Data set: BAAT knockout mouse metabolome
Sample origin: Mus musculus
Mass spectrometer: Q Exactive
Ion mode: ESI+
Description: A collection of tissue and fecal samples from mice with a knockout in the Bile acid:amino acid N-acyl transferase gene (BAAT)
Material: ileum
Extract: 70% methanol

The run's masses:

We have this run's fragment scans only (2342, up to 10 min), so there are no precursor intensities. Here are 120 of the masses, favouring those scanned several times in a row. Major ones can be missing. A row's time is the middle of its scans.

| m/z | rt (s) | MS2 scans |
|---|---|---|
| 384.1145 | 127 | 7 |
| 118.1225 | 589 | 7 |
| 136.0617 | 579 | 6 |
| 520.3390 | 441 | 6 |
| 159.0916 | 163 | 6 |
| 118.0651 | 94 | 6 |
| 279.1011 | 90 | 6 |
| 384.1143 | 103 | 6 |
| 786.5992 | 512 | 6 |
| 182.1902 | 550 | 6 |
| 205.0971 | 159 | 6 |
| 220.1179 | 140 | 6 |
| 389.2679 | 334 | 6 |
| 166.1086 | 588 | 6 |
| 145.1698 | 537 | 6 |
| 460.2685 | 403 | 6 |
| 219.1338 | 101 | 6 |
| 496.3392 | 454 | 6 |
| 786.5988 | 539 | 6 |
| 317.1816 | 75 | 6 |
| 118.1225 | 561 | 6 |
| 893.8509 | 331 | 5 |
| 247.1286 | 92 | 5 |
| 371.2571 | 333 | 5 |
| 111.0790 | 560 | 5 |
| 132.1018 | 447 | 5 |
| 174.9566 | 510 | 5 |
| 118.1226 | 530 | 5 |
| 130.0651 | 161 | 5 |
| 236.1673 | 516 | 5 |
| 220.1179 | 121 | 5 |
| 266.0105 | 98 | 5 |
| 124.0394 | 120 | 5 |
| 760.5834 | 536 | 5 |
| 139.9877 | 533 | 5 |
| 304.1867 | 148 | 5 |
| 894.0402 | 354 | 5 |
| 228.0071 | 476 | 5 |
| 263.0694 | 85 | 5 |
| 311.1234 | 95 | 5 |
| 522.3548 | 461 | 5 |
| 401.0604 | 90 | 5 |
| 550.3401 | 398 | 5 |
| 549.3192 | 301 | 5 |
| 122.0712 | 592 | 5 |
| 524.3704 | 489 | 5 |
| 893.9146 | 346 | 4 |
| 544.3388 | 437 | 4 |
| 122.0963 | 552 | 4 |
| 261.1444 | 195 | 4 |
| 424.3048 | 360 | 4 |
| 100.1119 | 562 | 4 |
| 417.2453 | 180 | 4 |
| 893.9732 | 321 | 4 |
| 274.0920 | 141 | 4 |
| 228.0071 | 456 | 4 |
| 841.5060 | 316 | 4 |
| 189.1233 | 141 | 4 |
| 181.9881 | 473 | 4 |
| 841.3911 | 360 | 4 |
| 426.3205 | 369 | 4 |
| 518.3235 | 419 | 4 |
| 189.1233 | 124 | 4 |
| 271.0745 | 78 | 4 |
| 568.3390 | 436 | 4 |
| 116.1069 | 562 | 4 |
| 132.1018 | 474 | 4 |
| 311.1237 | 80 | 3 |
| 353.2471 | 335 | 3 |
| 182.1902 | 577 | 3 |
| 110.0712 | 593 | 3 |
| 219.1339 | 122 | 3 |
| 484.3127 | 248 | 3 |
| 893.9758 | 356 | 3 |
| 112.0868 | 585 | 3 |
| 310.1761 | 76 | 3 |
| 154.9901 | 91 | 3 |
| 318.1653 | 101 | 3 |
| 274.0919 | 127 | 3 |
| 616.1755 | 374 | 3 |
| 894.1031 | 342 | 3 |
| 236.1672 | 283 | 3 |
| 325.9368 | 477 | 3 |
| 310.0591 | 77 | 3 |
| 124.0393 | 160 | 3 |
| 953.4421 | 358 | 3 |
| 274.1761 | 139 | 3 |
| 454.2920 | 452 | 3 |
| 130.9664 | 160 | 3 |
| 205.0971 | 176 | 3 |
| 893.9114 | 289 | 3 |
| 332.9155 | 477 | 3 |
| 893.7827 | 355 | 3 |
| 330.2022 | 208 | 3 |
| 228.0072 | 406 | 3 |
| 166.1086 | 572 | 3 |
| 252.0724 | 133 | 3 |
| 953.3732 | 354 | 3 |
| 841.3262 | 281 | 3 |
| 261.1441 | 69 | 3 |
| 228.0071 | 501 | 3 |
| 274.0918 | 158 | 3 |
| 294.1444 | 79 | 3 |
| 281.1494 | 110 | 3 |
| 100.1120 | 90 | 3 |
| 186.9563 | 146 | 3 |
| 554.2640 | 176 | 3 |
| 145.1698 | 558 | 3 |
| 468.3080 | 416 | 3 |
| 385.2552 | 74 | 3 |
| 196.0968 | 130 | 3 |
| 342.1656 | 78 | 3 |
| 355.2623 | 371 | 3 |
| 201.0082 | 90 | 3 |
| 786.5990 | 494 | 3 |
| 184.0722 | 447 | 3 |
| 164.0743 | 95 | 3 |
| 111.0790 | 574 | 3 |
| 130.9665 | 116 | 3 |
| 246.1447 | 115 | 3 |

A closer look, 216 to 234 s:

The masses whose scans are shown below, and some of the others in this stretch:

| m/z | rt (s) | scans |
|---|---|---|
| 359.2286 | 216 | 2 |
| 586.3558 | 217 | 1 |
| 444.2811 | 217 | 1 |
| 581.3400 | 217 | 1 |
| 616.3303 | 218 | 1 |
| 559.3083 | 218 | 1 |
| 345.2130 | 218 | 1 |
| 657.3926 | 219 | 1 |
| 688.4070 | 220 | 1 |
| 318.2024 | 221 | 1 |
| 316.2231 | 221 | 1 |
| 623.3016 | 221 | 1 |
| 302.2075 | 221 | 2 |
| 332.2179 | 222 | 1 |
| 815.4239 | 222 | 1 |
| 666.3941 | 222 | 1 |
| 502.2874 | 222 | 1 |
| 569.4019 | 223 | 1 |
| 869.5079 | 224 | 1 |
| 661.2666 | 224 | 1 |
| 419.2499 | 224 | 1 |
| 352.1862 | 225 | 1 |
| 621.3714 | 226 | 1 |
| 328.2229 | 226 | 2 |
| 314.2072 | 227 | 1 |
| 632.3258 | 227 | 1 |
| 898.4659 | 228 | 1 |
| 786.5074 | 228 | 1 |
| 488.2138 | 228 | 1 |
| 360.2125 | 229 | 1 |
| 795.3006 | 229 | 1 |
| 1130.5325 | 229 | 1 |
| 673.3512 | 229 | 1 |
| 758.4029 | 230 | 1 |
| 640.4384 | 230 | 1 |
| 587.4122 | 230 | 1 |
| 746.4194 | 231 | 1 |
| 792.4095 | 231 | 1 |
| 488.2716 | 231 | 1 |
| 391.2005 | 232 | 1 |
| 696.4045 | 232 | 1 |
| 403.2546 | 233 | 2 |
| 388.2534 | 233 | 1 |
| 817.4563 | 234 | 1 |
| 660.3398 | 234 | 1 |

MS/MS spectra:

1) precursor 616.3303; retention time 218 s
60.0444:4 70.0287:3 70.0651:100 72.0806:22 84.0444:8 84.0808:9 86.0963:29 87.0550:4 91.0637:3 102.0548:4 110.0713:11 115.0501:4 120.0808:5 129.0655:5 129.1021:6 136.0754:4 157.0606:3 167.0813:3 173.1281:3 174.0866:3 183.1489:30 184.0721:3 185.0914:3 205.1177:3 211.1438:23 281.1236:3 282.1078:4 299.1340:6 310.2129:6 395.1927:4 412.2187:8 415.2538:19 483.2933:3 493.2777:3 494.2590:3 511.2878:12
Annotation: C26H46N7O10+; most likely C26H45N7O10 as [M+H]+. No structure assigned. Class: Polypeptides.
Fragment ions: m/z 60.0444 C2H6NO+ | m/z 70.0651 C4H8N+ | m/z 72.0806 C4H10N+ | m/z 84.0444 C4H6NO+ | m/z 84.0808 C5H10N+ | m/z 86.0963 C5H12N+ | m/z 87.0550 C3H7N2O+ | m/z 110.0713 C5H8N3+ | m/z 115.0501 C4H7N2O2+ | m/z 120.0808 C8H10N+ | m/z 129.0655 C5H9N2O2+ | m/z 129.1021 C6H13N2O+ | m/z 136.0754 C8H10NO+ | m/z 183.1489 C10H19N2O+ | m/z 211.1438 C11H19N2O2+ | m/z 310.2129 C16H28N3O3+ | m/z 395.1927 C18H27N4O6+ | m/z 511.2878 C23H39N6O7+ (loss of C3H7NO3)

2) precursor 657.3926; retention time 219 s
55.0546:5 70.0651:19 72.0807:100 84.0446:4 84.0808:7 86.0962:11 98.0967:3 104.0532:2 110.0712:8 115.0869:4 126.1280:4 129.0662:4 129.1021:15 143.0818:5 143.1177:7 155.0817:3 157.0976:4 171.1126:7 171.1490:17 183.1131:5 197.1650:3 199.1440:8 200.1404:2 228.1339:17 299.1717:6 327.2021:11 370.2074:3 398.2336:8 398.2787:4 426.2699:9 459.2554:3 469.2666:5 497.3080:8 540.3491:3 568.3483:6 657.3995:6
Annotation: Fragments with one fitting formula: 171.1490 C9H19N2O+, 171.1126 C8H15N2O2+, 143.1177 C7H15N2O+, 129.1021 C6H13N2O+, 110.0712 C5H8N3+, 86.0962 C5H12N+, 84.0808 C5H10N+, 72.0807 C4H10N+, 70.0651 C4H8N+.

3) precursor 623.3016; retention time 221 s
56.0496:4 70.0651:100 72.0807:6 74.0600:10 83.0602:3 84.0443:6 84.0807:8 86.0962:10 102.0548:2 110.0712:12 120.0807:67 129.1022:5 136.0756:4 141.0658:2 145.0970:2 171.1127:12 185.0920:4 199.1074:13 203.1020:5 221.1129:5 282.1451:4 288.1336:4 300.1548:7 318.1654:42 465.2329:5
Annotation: C28H43N6O10+; most likely C28H42N6O10 as [M+H]+. No structure assigned. Class: Polypeptides.
Fragment ions: m/z 70.0651 C4H8N+ | m/z 72.0807 C4H10N+ | m/z 74.0600 C3H8NO+ | m/z 84.0443 C4H6NO+ | m/z 84.0807 C5H10N+ | m/z 86.0962 C5H12N+ | m/z 110.0712 C5H8N3+ | m/z 120.0807 C8H10N+ | m/z 129.1022 C6H13N2O+ | m/z 171.1127 C8H15N2O2+ | m/z 199.1074 C9H15N2O3+ | m/z 203.1020 C8H15N2O4+ | m/z 221.1129 C8H17N2O5+ | m/z 282.1451 C13H20N3O4+ | m/z 300.1548 C13H22N3O5+ | m/z 318.1654 C13H24N3O6+ | m/z 465.2329 C22H33N4O7+ (loss of C6H10N2O3)

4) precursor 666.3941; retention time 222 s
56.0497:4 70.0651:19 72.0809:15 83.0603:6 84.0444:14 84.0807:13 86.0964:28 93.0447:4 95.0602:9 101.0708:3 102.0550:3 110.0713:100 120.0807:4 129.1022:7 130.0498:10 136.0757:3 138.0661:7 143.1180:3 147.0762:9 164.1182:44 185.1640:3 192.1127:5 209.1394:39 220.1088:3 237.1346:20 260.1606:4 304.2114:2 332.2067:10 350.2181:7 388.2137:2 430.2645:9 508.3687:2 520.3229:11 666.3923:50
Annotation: C30H52N9O8+; most likely C30H51N9O8 as [M+H]+. No structure assigned.
Fragment ions: m/z 70.0651 C4H8N+ | m/z 72.0809 C4H10N+ | m/z 83.0603 C4H7N2+ | m/z 84.0444 C4H6NO+ | m/z 84.0807 C5H10N+ | m/z 86.0964 C5H12N+ | m/z 95.0602 C5H7N2+ | m/z 110.0713 C5H8N3+ | m/z 120.0807 C8H10N+ | m/z 129.1022 C6H13N2O+ | m/z 130.0498 C5H8NO3+ | m/z 138.0661 C6H8N3O+ | m/z 147.0762 C5H11N2O3+ | m/z 164.1182 C9H14N3+ | m/z 192.1127 C10H14N3O+ | m/z 209.1394 C10H17N4O+ | m/z 237.1346 C11H17N4O2+ | m/z 430.2645 C19H36N5O6+ | m/z 520.3229 C25H42N7O5+ (loss of C5H10N2O3) | m/z 666.3923 precursor

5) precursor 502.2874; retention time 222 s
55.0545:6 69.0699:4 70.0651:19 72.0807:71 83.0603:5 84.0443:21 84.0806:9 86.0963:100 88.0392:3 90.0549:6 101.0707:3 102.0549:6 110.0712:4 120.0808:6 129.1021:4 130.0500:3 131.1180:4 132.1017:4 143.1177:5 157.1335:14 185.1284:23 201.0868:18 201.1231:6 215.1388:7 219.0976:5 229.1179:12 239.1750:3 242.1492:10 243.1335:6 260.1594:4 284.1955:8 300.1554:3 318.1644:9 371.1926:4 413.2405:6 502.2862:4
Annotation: C22H40N5O8+; most likely C22H39N5O8 as [M+H]+. No structure assigned.
Fragment ions: m/z 55.0545 C4H7+ | m/z 70.0651 C4H8N+ | m/z 72.0807 C4H10N+ | m/z 83.0603 C4H7N2+ | m/z 84.0443 C4H6NO+ | m/z 84.0806 C5H10N+ | m/z 86.0963 C5H12N+ | m/z 90.0549 C3H8NO2+ | m/z 102.0549 C4H8NO2+ | m/z 120.0808 C8H10N+ | m/z 143.1177 C7H15N2O+ | m/z 157.1335 C8H17N2O+ | m/z 185.1284 C9H17N2O2+ | m/z 201.0868 C8H13N2O4+ | m/z 201.1231 C9H17N2O3+ | m/z 215.1388 C10H19N2O3+ | m/z 219.0976 C8H15N2O5+ | m/z 229.1179 C10H17N2O4+ | m/z 242.1492 C11H20N3O3+ | m/z 243.1335 C11H19N2O4+ | m/z 284.1955 C14H26N3O3+ | m/z 318.1644 C13H24N3O6+ (loss of C9H16N2O2) | m/z 371.1926 C16H27N4O6+ (loss of C6H13NO2) | m/z 502.2862 precursor

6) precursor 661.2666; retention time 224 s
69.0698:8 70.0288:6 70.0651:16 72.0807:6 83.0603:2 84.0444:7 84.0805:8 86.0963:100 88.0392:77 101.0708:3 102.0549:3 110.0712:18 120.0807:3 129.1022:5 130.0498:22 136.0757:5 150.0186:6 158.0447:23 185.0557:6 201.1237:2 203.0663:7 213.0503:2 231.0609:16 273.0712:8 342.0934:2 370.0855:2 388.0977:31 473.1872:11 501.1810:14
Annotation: C26H41N6O14+; most likely C26H40N6O14 as [M+H]+. No structure assigned. Class: Carboxylic acids and derivatives.
Chance of each structure for C26H40N6O14 [M+H]+: 0.20 CCC(C)C(NC(=O)C(CC(=O)O)NC(=O)C(CC(=O)O)NC(=O)C(CC(=O)O)NC(C)=O)C(=O)NC(C)C(=O)NC(C)C(=O)O (in silico) | 0.80 none of these
Fragment ions: m/z 69.0698 C5H9+ | m/z 70.0288 C3H4NO+ | m/z 70.0651 C4H8N+ | m/z 72.0807 C4H10N+ | m/z 84.0444 C4H6NO+ | m/z 84.0805 C5H10N+ | m/z 86.0963 C5H12N+ | m/z 88.0392 C3H6NO2+ | m/z 110.0712 C5H8N3+ | m/z 129.1022 C6H13N2O+ | m/z 130.0498 C5H8NO3+ | m/z 136.0757 C8H10NO+ | m/z 150.0186 C7H4NO3+ | m/z 158.0447 C6H8NO4+ | m/z 185.0557 C7H9N2O4+ | m/z 203.0663 C7H11N2O5+ | m/z 231.0609 C8H11N2O6+ | m/z 273.0712 C10H13N2O7+ | m/z 388.0977 C14H18N3O10+ | m/z 501.1810 C20H29N4O11+ (loss of C6H12N2O3)

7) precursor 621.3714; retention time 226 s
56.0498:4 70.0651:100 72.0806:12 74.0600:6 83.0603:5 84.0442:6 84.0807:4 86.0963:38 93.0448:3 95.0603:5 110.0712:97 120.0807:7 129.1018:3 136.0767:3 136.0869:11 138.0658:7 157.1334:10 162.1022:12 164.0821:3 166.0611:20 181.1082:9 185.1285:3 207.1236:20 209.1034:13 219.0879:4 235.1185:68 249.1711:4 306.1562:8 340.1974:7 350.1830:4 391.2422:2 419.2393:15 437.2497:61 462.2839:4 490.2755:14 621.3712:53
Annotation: C29H49N8O7+; most likely C29H48N8O7 as [M+H]+. No structure assigned. Class: Polypeptides.
Fragment ions: m/z 70.0651 C4H8N+ | m/z 72.0806 C4H10N+ | m/z 74.0600 C3H8NO+ | m/z 83.0603 C4H7N2+ | m/z 84.0442 C4H6NO+ | m/z 84.0807 C5H10N+ | m/z 86.0963 C5H12N+ | m/z 95.0603 C5H7N2+ | m/z 110.0712 C5H8N3+ | m/z 120.0807 C8H10N+ | m/z 136.0869 C7H10N3+ | m/z 138.0658 C6H8N3O+ | m/z 157.1334 C8H17N2O+ | m/z 162.1022 C9H12N3+ | m/z 166.0611 C7H8N3O2+ | m/z 181.1082 C8H13N4O+ | m/z 207.1236 C10H15N4O+ | m/z 209.1034 C9H13N4O2+ | m/z 235.1185 C11H15N4O2+ | m/z 306.1562 C14H20N5O3+ | m/z 340.1974 C15H26N5O4+ | m/z 419.2393 C20H31N6O4+ | m/z 437.2497 C20H33N6O5+ (loss of C9H16N2O2) | m/z 490.2755 C23H36N7O5+ (loss of C6H13NO2) | m/z 621.3712 precursor

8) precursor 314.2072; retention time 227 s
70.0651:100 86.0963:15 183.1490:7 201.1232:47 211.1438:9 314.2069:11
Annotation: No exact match. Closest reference: diprotin A, CCC(C)C(N)C(=O)N1CCCC1C(=O)NC(C(=O)O)C(C)CC ([M+H]+ 342.2387), shifted by -28.0313 (-C2H4). Formula C15H27N3O4, [M+H]+.
Fragment ions: m/z 70.0651 C4H8N+ | m/z 86.0963 C5H12N+ | m/z 183.1490 C10H19N2O+ (loss of C5H9NO3) | m/z 201.1232 C9H17N2O3+ (loss of C6H11NO) | m/z 211.1438 C11H19N2O2+ (loss of C4H9NO2) | m/z 314.2069 precursor

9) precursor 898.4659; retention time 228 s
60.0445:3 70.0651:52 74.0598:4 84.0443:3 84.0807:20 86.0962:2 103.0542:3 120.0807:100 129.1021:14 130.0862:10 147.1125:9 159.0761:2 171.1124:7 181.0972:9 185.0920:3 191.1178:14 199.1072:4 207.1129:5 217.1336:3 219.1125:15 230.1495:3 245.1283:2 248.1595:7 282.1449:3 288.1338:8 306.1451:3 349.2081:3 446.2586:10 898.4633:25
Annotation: Best ion formula, uncertain: C43H64N9O12+. Class: Carboxylic acids and derivatives.
Fragment ions: m/z 70.0651 C4H8N+ | m/z 74.0598 C3H8NO+ | m/z 84.0807 C5H10N+ | m/z 120.0807 C8H10N+ | m/z 129.1021 C6H13N2O+ | m/z 130.0862 C6H12NO2+ | m/z 147.1125 C6H15N2O2+ | m/z 171.1124 C8H15N2O2+ | m/z 181.0972 C9H13N2O2+ | m/z 191.1178 C11H15N2O+ | m/z 207.1129 C11H15N2O2+ | m/z 219.1125 C12H15N2O2+ | m/z 248.1595 C10H22N3O4+ | m/z 288.1338 C15H18N3O3+ | m/z 898.4633 precursor

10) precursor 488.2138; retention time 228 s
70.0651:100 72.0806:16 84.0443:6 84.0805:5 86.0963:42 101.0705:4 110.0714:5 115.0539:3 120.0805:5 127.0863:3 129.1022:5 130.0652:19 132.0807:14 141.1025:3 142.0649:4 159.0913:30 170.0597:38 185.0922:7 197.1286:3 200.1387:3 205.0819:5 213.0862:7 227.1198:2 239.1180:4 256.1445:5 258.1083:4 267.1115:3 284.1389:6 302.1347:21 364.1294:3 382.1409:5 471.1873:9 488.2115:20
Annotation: C23H30N5O7+; most likely C23H29N5O7 as [M+H]+. No structure assigned.
Chance of each structure for C23H29N5O7 [M+H]+: 0.23 CC(NC(=O)C(CC(=O)O)NC(=O)C1CCCN1C(=O)C(N)Cc1c[nH]c2ccccc12)C(=O)O (in silico) | 0.77 none of these
Fragment ions: m/z 70.0651 C4H8N+ | m/z 72.0806 C4H10N+ | m/z 84.0443 C4H6NO+ | m/z 84.0805 C5H10N+ | m/z 86.0963 C5H12N+ | m/z 110.0714 C5H8N3+ | m/z 120.0805 C8H10N+ | m/z 129.1022 C6H13N2O+ | m/z 130.0652 C9H8N+ | m/z 132.0807 C9H10N+ | m/z 159.0913 C10H11N2+ | m/z 170.0597 C11H8NO+ | m/z 185.0922 C8H13N2O3+ | m/z 205.0819 C7H13N2O5+ | m/z 213.0862 C9H13N2O4+ | m/z 239.1180 C15H15N2O+ | m/z 256.1445 C15H18N3O+ | m/z 284.1389 C16H18N3O2+ | m/z 302.1347 C12H20N3O6+ (loss of C11H10N2O) | m/z 471.1873 C23H27N4O7+ (loss of NH3) | m/z 488.2115 precursor

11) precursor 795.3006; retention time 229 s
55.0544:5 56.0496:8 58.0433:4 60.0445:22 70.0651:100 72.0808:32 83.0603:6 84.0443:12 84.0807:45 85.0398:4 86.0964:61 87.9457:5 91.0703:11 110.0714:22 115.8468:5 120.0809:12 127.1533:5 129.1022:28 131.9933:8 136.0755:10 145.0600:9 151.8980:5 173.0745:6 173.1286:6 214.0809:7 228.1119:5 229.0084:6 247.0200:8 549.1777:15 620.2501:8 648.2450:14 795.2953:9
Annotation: Fragments with one fitting formula: 173.1286 C8H17N2O2+, 145.0600 C5H9N2O3+, 136.0755 C8H10NO+, 129.1022 C6H13N2O+, 120.0809 C8H10N+, 110.0714 C5H8N3+, 86.0964 C5H12N+, 84.0807 C5H10N+, 84.0443 C4H6NO+, 83.0603 C4H7N2+, 72.0808 C4H10N+, 70.0651 C4H8N+, 60.0445 C2H6NO+, 56.0496 C3H6N+, 55.0544 C4H7+.

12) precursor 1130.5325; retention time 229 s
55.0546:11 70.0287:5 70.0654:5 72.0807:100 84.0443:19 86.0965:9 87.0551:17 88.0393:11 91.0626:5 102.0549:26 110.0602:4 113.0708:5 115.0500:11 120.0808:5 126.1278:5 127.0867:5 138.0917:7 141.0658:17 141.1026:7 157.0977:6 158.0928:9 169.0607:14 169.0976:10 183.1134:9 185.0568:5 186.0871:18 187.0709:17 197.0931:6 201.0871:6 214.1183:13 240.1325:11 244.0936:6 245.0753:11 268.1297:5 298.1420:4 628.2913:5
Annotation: Fragments with one fitting formula: 169.0607 C7H9N2O3+, 141.1026 C7H13N2O+, 141.0658 C6H9N2O2+, 138.0917 C8H12NO+, 120.0808 C8H10N+, 115.0500 C4H7N2O2+, 102.0549 C4H8NO2+, 88.0393 C3H6NO2+, 87.0551 C3H7N2O+, 86.0965 C5H12N+, 84.0443 C4H6NO+, 72.0807 C4H10N+, 55.0546 C4H7+.

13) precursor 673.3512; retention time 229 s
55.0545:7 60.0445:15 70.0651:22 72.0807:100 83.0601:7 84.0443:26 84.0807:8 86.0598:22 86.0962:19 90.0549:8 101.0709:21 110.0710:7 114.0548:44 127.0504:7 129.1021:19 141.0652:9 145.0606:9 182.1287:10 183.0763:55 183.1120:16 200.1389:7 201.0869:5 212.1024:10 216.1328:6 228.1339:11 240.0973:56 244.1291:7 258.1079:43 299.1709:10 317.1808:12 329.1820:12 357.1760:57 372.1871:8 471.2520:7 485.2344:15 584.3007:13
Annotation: Best ion formula, uncertain: C28H49N8O11+.
Fragment ions: m/z 55.0545 C4H7+ | m/z 60.0445 C2H6NO+ | m/z 70.0651 C4H8N+ | m/z 72.0807 C4H10N+ | m/z 83.0601 C4H7N2+ | m/z 84.0443 C4H6NO+ | m/z 84.0807 C5H10N+ | m/z 86.0598 C4H8NO+ | m/z 86.0962 C5H12N+ | m/z 90.0549 C3H8NO2+ | m/z 101.0709 C4H9N2O+ | m/z 110.0710 C5H8N3+ | m/z 114.0548 C5H8NO2+ | m/z 127.0504 C5H7N2O2+ | m/z 129.1021 C6H13N2O+ | m/z 141.0652 C6H9N2O2+ | m/z 145.0606 C5H9N2O3+ | m/z 182.1287 C9H16N3O+ | m/z 183.0763 C8H11N2O3+ | m/z 183.1120 C9H15N2O2+ | m/z 200.1389 C9H18N3O2+ | m/z 201.0869 C8H13N2O4+ | m/z 212.1024 C9H14N3O3+ | m/z 228.1339 C10H18N3O3+ | m/z 240.0973 C10H14N3O4+ | m/z 244.1291 C10H18N3O4+ | m/z 258.1079 C10H16N3O5+ | m/z 317.1808 C13H25N4O5+ | m/z 471.2520 C15H35N8O9+ | m/z 485.2344 C20H33N6O8+ (loss of C8H16N2O3)

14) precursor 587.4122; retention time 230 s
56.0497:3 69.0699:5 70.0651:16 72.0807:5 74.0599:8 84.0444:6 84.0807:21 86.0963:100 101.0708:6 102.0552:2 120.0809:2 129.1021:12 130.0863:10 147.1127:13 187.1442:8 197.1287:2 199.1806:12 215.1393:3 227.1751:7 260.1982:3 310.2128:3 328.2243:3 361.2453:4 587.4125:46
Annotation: C28H55N6O7+; most likely C28H54N6O7 as [M+H]+. No structure assigned. Class: Carboxylic acids and derivatives.
Fragment ions: m/z 69.0699 C5H9+ | m/z 70.0651 C4H8N+ | m/z 72.0807 C4H10N+ | m/z 74.0599 C3H8NO+ | m/z 84.0444 C4H6NO+ | m/z 84.0807 C5H10N+ | m/z 86.0963 C5H12N+ | m/z 101.0708 C4H9N2O+ | m/z 129.1021 C6H13N2O+ | m/z 130.0863 C6H12NO2+ | m/z 147.1127 C6H15N2O2+ | m/z 187.1442 C9H19N2O2+ | m/z 199.1806 C11H23N2O+ | m/z 227.1751 C12H23N2O2+ | m/z 587.4125 precursor

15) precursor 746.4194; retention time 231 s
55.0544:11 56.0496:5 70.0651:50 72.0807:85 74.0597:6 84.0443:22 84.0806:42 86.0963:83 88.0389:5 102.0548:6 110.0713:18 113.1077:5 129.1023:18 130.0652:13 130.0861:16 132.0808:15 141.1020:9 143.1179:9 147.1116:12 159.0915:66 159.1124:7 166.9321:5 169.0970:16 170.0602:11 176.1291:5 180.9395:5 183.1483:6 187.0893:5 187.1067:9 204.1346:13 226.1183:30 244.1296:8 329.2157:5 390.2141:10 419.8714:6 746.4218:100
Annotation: C35H56N9O9+; most likely C35H55N9O9 as [M+H]+. No structure assigned.
Fragment ions: m/z 55.0544 C4H7+ | m/z 56.0496 C3H6N+ | m/z 70.0651 C4H8N+ | m/z 72.0807 C4H10N+ | m/z 74.0597 C3H8NO+ | m/z 84.0443 C4H6NO+ | m/z 84.0806 C5H10N+ | m/z 86.0963 C5H12N+ | m/z 88.0389 C3H6NO2+ | m/z 102.0548 C4H8NO2+ | m/z 110.0713 C5H8N3+ | m/z 113.1077 C6H13N2+ | m/z 129.1023 C6H13N2O+ | m/z 130.0652 C9H8N+ | m/z 130.0861 C6H12NO2+ | m/z 132.0808 C9H10N+ | m/z 141.1020 C7H13N2O+ | m/z 143.1179 C7H15N2O+ | m/z 159.0915 C10H11N2+ | m/z 159.1124 C7H15N2O2+ | m/z 169.0970 C8H13N2O2+ | m/z 170.0602 C11H8NO+ | m/z 183.1483 C10H19N2O+ | m/z 187.1067 C8H15N2O3+ | m/z 204.1346 C8H18N3O3+ | m/z 226.1183 C10H16N3O3+ | m/z 746.4218 precursor

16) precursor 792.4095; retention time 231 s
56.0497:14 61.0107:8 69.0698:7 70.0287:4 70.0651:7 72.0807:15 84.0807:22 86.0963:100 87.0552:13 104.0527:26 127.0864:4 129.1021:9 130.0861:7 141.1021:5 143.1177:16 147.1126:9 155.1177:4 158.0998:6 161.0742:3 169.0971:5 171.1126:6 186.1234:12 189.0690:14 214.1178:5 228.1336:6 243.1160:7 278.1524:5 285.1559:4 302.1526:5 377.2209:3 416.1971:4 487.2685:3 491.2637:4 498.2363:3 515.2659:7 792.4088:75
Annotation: Best ion formula, uncertain: C33H62N9O9S2+.
Fragment ions: m/z 56.0497 C3H6N+ | m/z 61.0107 C2H5S+ | m/z 69.0698 C5H9+ | m/z 70.0287 C3H4NO+ | m/z 70.0651 C4H8N+ | m/z 72.0807 C4H10N+ | m/z 84.0807 C5H10N+ | m/z 86.0963 C5H12N+ | m/z 87.0552 C3H7N2O+ | m/z 104.0527 C4H10NS+ | m/z 129.1021 C6H13N2O+ | m/z 130.0861 C6H12NO2+ | m/z 141.1021 C7H13N2O+ | m/z 143.1177 C7H15N2O+ | m/z 147.1126 C6H15N2O2+ | m/z 158.0998 C8H16NS+ | m/z 171.1126 C8H15N2O2+ | m/z 186.1234 C8H16N3O2+ | m/z 214.1178 C9H16N3O3+ | m/z 228.1336 C10H18N3O3+ | m/z 278.1524 C11H24N3O3S+ | m/z 792.4088 precursor

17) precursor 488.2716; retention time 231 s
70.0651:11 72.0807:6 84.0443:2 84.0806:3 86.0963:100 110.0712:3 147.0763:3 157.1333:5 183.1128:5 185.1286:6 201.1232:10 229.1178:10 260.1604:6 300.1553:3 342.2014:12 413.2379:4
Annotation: C21H38N5O8+; most likely C21H37N5O8 as [M+H]+. No structure assigned. Class: Polypeptides.
Fragment ions: m/z 70.0651 C4H8N+ | m/z 72.0807 C4H10N+ | m/z 86.0963 C5H12N+ | m/z 157.1333 C8H17N2O+ | m/z 183.1128 C9H15N2O2+ | m/z 185.1286 C9H17N2O2+ | m/z 201.1232 C9H17N2O3+ | m/z 229.1178 C10H17N2O4+ | m/z 260.1604 C11H22N3O4+ | m/z 342.2014 C16H28N3O5+ (loss of C5H10N2O3) | m/z 413.2379 C19H33N4O6+ (loss of C2H5NO2)

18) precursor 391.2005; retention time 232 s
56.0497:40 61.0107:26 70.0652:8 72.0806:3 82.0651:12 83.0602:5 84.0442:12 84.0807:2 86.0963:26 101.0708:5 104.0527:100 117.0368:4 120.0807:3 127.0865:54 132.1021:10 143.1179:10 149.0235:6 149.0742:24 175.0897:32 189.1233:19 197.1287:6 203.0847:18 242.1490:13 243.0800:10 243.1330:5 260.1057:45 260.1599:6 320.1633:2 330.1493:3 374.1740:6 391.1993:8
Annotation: C16H31N4O5S+; most likely C16H30N4O5S as [M+H]+. No structure assigned. Class: Carboxylic acids and derivatives.
Fragment ions: m/z 56.0497 C3H6N+ | m/z 61.0107 C2H5S+ | m/z 70.0652 C4H8N+ | m/z 82.0651 C5H8N+ | m/z 83.0602 C4H7N2+ | m/z 84.0442 C4H6NO+ | m/z 86.0963 C5H12N+ | m/z 101.0708 C4H9N2O+ | m/z 104.0527 C4H10NS+ | m/z 117.0368 C5H9OS+ | m/z 127.0865 C6H11N2O+ | m/z 132.1021 C6H14NO2+ | m/z 143.1179 C7H15N2O+ | m/z 149.0235 C8H5O3+ | m/z 149.0742 C5H13N2OS+ | m/z 175.0897 C7H15N2OS+ | m/z 189.1233 C8H17N2O3+ | m/z 197.1287 C10H17N2O2+ (loss of C6H14N2O3S) | m/z 242.1490 C11H20N3O3+ (loss of C5H11NO2S) | m/z 243.0800 C10H15N2O3S+ (loss of C6H16N2O2) | m/z 243.1330 C11H19N2O4+ (loss of C5H12N2OS) | m/z 260.1057 C10H18N3O3S+ (loss of C6H13NO2) | m/z 260.1599 C11H22N3O4+ (loss of C5H9NOS) | m/z 374.1740 C16H28N3O5S+ (loss of NH3) | m/z 391.1993 precursor

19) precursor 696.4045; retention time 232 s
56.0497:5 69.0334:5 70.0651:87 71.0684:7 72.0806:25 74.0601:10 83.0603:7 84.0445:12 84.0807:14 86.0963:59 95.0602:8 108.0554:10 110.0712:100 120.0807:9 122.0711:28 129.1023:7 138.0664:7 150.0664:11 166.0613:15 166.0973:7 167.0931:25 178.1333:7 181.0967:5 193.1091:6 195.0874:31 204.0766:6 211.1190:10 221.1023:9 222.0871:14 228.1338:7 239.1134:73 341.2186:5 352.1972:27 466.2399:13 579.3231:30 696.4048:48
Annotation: Fragments with one fitting formula: 166.0973 C8H12N3O+, 129.1023 C6H13N2O+, 122.0711 C6H8N3+, 120.0807 C8H10N+, 110.0712 C5H8N3+, 108.0554 C5H6N3+, 95.0602 C5H7N2+, 86.0963 C5H12N+, 84.0807 C5H10N+, 84.0445 C4H6NO+, 83.0603 C4H7N2+, 74.0601 C3H8NO+, 72.0806 C4H10N+, 70.0651 C4H8N+.

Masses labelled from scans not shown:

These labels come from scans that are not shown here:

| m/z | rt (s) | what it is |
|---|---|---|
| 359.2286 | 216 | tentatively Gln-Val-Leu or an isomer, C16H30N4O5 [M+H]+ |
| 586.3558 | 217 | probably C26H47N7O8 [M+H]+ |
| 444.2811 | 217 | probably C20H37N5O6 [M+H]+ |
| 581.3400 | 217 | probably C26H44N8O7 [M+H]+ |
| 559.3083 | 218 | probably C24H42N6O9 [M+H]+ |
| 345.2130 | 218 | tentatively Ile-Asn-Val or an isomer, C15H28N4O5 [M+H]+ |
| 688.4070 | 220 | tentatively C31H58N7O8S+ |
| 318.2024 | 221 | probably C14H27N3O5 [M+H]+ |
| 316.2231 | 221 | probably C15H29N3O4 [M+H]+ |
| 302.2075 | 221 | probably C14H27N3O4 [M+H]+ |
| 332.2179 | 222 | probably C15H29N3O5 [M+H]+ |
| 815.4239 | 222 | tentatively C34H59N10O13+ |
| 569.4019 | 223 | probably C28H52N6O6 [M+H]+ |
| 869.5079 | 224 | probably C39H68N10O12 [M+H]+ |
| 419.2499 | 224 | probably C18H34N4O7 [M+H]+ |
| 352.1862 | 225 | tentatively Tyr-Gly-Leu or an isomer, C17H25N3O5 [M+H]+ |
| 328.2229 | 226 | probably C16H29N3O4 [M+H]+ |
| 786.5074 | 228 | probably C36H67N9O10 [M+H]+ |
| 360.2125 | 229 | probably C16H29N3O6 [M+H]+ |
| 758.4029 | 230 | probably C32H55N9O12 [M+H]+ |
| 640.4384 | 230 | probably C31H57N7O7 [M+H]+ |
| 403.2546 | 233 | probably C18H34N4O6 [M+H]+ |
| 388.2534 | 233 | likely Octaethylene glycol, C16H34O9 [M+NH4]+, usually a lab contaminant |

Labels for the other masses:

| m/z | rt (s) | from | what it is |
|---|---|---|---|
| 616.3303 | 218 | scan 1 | probably C26H45N7O10 [M+H]+ |
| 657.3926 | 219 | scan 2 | unknown |
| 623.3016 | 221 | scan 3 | probably C28H42N6O10 [M+H]+ |
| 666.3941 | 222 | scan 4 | probably C30H51N9O8 [M+H]+ |
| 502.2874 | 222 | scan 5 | probably C22H39N5O8 [M+H]+ |
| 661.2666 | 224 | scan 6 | probably C26H40N6O14 [M+H]+ |
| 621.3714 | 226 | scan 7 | probably C29H48N8O7 [M+H]+ |
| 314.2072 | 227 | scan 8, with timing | probably [M+H-H2O]+ of the molecule that gives 332.2179 (C15H29N3O5) |
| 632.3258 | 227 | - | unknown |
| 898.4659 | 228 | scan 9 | tentatively C43H64N9O12+ |
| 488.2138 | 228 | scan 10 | probably C23H29N5O7 [M+H]+ |
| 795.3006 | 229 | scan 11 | unknown |
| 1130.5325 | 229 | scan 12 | unknown |
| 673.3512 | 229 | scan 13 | tentatively C28H49N8O11+ |
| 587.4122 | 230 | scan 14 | probably C28H54N6O7 [M+H]+ |
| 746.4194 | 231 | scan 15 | probably C35H55N9O9 [M+H]+ |
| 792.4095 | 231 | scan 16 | tentatively C33H62N9O9S2+ |
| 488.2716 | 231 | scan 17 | probably C21H37N5O8 [M+H]+ |
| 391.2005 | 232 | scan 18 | probably C16H30N4O5S [M+H]+ |
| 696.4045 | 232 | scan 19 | unknown |
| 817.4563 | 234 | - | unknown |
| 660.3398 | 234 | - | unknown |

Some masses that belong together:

- At 222 s, 2 masses probably come from one molecule, C15H29N3O5: 332.2179 [M+H]+ and 314.2072 [M+H-H2O]+.